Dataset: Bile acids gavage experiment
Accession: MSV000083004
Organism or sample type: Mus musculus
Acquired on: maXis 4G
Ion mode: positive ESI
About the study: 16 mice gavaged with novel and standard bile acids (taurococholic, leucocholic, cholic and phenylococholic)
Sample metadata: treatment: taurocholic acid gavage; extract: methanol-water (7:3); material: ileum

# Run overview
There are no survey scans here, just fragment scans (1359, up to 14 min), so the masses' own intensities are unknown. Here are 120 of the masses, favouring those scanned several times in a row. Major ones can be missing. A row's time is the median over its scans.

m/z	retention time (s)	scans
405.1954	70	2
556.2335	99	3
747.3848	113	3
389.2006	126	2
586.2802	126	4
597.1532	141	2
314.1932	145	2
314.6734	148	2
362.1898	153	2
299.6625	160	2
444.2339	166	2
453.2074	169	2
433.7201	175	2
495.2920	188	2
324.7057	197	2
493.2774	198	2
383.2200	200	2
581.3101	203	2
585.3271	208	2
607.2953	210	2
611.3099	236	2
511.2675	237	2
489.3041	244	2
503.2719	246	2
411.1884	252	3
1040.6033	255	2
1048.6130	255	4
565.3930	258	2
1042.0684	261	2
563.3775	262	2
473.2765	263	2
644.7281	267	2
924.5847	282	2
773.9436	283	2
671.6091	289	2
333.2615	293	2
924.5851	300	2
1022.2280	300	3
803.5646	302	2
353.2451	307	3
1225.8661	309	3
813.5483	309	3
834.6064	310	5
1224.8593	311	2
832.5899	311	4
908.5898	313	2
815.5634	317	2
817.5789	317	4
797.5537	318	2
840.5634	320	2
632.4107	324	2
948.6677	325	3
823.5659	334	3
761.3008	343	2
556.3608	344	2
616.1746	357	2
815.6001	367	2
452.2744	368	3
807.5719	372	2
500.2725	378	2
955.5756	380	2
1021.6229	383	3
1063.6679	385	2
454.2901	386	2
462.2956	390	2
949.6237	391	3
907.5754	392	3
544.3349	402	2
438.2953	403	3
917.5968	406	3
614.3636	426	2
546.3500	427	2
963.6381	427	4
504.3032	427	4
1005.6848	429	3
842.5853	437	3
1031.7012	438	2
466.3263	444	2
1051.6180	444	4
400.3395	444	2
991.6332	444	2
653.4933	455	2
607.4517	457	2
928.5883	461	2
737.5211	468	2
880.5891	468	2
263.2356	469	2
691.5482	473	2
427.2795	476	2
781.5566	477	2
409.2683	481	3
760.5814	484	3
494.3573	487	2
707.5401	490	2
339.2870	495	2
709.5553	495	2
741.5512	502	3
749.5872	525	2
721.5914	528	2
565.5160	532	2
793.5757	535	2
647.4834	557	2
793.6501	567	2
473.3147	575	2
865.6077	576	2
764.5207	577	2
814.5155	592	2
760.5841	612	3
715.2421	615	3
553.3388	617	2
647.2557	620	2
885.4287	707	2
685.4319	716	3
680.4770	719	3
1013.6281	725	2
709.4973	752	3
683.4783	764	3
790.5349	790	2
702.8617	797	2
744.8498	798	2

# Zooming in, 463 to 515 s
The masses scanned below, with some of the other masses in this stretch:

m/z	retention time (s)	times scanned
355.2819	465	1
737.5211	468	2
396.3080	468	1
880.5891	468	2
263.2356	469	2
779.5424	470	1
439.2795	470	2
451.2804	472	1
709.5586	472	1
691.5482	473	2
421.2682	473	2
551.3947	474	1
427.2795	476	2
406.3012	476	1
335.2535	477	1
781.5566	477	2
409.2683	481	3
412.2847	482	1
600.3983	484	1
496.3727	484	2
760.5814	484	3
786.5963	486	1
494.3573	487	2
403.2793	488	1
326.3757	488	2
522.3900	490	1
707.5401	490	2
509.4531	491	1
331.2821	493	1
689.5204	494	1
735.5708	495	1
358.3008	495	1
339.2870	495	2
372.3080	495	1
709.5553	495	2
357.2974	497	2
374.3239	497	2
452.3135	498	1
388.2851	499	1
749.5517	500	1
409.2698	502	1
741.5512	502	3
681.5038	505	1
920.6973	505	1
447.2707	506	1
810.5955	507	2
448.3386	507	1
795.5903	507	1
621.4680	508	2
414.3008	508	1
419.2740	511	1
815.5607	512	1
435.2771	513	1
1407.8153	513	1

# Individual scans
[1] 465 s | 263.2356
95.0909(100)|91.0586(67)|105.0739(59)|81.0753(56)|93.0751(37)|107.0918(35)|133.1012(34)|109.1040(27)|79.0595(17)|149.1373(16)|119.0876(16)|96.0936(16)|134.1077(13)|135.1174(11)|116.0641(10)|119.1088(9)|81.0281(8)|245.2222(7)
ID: Ion formula C18H31O+; adduct and structure open. Some main peaks are unassigned, so the spectrum may be mixed.

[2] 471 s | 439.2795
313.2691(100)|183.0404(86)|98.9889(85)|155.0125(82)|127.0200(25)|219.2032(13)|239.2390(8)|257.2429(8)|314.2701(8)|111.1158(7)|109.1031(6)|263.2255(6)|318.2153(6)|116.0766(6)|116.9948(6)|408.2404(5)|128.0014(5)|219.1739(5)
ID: Ion formula C21H44O7P+; adduct and structure open. A better scan would help confirm this.

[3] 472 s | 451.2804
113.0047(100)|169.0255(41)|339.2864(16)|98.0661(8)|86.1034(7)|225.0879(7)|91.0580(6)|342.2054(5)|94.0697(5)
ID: Tentative composition C27H40NaO4+. Another ion of the same compound would help confirm this. Some main peaks are unassigned, so the spectrum may be mixed.

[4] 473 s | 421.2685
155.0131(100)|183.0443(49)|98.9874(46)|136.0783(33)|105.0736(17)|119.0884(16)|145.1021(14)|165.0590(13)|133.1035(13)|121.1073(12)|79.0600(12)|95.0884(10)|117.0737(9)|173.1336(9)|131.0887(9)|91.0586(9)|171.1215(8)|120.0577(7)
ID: By mass alone: 173.1336 C13H17+, 145.1021 C11H13+.

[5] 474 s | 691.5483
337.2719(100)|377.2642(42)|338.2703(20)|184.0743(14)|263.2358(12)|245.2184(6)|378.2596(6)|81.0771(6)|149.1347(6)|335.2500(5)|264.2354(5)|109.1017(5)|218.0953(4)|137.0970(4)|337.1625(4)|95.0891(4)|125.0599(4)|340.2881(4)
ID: Tentative composition C42H75O7+. A better scan would help confirm this.

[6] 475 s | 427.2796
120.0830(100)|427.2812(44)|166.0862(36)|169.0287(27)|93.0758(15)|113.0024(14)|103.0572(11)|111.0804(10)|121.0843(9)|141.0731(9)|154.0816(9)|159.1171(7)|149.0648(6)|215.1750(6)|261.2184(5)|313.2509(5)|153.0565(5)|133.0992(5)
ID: Ion formula C25H40NaO4+; adduct and structure open. Another ion of the same compound would help confirm this. Some main peaks are unassigned, so the spectrum may be mixed.

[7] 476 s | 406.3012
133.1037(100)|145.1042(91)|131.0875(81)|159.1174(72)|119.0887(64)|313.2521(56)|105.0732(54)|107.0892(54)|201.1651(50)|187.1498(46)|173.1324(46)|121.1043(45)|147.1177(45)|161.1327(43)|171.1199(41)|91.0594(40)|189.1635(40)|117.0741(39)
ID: Ion formula C25H41O4+; adduct and structure open. What was isolated is the M+1 isotope of that ion.

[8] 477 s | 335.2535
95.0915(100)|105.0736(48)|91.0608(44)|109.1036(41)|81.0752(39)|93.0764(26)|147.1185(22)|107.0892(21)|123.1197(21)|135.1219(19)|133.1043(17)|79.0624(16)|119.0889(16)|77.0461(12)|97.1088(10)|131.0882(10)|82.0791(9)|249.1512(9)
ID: Tentative composition C19H36NaO3+. Another ion of the same compound would help confirm this. Some main peaks are unassigned, so the spectrum may be mixed.

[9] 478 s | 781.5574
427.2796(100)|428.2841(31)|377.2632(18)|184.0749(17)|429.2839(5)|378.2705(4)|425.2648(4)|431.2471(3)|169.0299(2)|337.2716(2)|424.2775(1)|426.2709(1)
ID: Tentative composition C44H79NO8P+. What was isolated is the M+1 isotope of that ion.

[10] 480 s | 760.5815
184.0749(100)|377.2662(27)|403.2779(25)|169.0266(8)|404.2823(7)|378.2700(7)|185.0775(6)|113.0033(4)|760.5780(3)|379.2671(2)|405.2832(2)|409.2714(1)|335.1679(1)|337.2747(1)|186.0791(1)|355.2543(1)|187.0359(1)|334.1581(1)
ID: Lipid: PC 34:1 (C42H82NO8P, [M+H]+).
Peak assignments: 760.5780 C42H83NO8P+ (precursor) | 169.0266 C4H10O5P+

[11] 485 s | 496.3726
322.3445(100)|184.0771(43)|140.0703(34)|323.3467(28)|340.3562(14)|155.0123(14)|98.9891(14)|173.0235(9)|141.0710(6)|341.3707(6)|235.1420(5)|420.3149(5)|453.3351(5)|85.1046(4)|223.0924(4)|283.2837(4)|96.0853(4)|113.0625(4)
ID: Tentative composition C25H55NO6P+. A better scan would help confirm this.

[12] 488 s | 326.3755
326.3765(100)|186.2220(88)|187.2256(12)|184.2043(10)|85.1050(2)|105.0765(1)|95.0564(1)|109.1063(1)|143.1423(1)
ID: Ion formula C22H48N+; adduct and structure open. A better scan would help confirm this.
Peak assignments: 326.3765 C22H48N+ (precursor) | 186.2220 C12H28N+

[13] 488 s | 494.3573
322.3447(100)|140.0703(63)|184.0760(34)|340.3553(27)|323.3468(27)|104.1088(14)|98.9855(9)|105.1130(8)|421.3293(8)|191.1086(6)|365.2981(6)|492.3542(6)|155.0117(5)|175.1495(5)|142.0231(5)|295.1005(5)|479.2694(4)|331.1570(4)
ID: Ion formula C25H53NO6P+; adduct and structure open. A better scan would help confirm this.

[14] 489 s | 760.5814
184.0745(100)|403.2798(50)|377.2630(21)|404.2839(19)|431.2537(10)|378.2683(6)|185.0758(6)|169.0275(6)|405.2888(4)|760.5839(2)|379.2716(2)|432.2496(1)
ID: phosphatidylcholine; PC 34:1; C42H82NO8P; [M+H]+.
Peak assignments: 760.5839 C42H83NO8P+ (precursor) | 184.0745 C5H15NO4P+

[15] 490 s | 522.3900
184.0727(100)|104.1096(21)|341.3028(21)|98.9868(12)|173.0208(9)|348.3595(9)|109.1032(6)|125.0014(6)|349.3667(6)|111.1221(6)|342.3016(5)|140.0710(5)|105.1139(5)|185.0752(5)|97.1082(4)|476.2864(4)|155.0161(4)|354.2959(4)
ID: C27H57NO6P+; most likely C27H56NO6P as [M+H]+. No structure assigned.
Chance of each structure for C27H56NO6P [M+H]+: CCCCCCCCCCCCCCCCCCC(COP(=O)([O-])OCC[N+](C)(C)C)OC(C)=O: 23% | none of these: 77%
Peak assignments: 342.3016 C20H40NO3+ | 184.0727 C5H15NO4P+ | 173.0208 C3H10O6P+ | 140.0710 C7H10NO2+

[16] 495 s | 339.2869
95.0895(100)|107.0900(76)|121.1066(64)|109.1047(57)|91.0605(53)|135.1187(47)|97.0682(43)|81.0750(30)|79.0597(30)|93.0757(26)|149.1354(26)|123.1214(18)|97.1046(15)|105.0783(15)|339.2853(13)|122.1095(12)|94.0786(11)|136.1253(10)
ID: Tentative composition C21H39O3+. Another ion of the same compound would help confirm this. Some main peaks are unassigned, so the spectrum may be mixed.

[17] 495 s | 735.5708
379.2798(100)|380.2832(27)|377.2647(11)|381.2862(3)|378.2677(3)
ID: Tentative composition C42H80NaO8+. A better scan would help confirm this.

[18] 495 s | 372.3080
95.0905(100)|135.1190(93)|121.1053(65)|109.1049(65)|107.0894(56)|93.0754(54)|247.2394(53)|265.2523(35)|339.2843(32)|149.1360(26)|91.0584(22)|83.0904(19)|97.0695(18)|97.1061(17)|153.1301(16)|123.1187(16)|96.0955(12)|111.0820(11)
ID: Ion formula C21H42NO4+; adduct and structure open. Some main peaks are unassigned, so the spectrum may be mixed.

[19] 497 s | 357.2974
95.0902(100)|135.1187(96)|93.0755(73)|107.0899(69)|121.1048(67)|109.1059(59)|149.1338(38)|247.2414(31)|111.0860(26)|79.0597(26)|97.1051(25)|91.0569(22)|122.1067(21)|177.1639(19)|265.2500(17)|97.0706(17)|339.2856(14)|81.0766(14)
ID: Ion formula C21H41O4+; adduct and structure open. Some main peaks are unassigned, so the spectrum may be mixed.

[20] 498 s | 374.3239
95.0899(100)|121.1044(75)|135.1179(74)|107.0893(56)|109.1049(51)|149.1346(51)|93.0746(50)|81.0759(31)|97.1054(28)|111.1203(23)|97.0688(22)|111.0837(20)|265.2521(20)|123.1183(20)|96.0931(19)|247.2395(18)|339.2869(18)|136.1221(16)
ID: Ion formula C21H44NO4+; adduct and structure open. Some main peaks are unassigned, so the spectrum may be mixed.

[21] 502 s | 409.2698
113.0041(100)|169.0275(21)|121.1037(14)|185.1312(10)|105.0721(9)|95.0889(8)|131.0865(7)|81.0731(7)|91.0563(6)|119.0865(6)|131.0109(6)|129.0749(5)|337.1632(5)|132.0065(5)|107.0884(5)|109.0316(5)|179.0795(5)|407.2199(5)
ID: By mass alone: 131.0865 C10H11+, 119.0865 C9H11+.

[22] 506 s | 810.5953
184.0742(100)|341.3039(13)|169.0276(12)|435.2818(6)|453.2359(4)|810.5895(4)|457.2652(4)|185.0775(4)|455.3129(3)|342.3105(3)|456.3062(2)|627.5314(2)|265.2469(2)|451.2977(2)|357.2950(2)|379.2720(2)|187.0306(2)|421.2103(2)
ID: Level 3: PC 38:4 | C46H84NO8P | [M+H]+.
Peak assignments: 341.3039 C21H41O3+ | 184.0742 C5H15NO4P+

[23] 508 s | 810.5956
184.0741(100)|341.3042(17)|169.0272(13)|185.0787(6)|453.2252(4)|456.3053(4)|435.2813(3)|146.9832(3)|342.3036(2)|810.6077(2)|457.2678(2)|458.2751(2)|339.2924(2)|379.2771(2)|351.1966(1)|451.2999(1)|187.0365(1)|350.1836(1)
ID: [M+H]+ of PC 38:4, C46H84NO8P.
Peak assignments: 810.6077 C46H85NO8P+ (precursor) | 341.3042 C21H41O3+ | 184.0741 C5H15NO4P+

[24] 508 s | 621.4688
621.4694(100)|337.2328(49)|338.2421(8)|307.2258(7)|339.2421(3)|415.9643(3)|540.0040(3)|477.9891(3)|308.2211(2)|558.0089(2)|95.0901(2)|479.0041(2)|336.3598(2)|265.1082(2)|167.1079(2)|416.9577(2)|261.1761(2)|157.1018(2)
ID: Tentative composition C35H66NaO7+. A better scan would help confirm this.

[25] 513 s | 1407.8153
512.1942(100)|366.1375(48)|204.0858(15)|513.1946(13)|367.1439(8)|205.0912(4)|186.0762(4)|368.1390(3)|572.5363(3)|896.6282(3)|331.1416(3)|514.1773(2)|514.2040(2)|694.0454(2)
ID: Ion formula C66H123N2O29+; adduct and structure open.
Peak assignments: 367.1439 C24H19N2O2+ | 366.1375 C24H18N2O2+• | 186.0762 C8H12NO4+

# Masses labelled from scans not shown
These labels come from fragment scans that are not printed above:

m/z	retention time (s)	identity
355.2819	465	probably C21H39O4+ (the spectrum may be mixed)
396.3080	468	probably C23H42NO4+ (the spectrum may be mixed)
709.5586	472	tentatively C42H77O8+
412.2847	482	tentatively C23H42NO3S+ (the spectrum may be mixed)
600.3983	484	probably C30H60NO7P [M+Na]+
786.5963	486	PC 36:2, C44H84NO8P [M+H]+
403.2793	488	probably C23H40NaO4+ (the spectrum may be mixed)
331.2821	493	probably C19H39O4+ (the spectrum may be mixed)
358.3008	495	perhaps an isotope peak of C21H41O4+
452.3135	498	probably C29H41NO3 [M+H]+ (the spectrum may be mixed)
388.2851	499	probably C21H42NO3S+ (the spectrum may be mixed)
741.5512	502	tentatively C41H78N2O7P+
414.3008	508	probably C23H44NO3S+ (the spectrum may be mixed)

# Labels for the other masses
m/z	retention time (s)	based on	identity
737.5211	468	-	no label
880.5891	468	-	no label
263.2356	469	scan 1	probably C18H31O+ (the spectrum may be mixed)
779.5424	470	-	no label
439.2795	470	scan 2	probably C21H44O7P+
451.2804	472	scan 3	tentatively C27H40NaO4+ (the spectrum may be mixed)
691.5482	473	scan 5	tentatively C42H75O7+
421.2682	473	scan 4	no label
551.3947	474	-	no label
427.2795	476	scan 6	probably C25H40NaO4+ (the spectrum may be mixed)
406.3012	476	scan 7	perhaps an isotope peak of C25H41O4+
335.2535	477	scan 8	tentatively C19H36NaO3+ (the spectrum may be mixed)
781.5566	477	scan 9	perhaps an isotope peak of C44H79NO8P+
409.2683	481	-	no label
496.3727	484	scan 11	tentatively C25H55NO6P+
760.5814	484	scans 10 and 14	PC 34:1, C42H82NO8P [M+H]+
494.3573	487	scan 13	probably C25H53NO6P+
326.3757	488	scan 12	probably C22H48N+
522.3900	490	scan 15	probably C27H56NO6P [M+H]+
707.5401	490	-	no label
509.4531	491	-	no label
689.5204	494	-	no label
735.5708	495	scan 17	tentatively C42H80NaO8+
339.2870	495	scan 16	tentatively C21H39O3+ (the spectrum may be mixed)
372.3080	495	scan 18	probably C21H42NO4+ (the spectrum may be mixed)
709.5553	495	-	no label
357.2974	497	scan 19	probably C21H41O4+ (the spectrum may be mixed)
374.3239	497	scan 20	probably C21H44NO4+ (the spectrum may be mixed)
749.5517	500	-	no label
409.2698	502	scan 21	no label
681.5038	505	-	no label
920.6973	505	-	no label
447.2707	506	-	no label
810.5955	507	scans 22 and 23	PC 38:4, C46H84NO8P [M+H]+
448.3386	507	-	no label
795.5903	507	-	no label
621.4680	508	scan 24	tentatively C35H66NaO7+
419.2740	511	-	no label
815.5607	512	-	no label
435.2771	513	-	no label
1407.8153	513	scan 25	C66H123N2O29+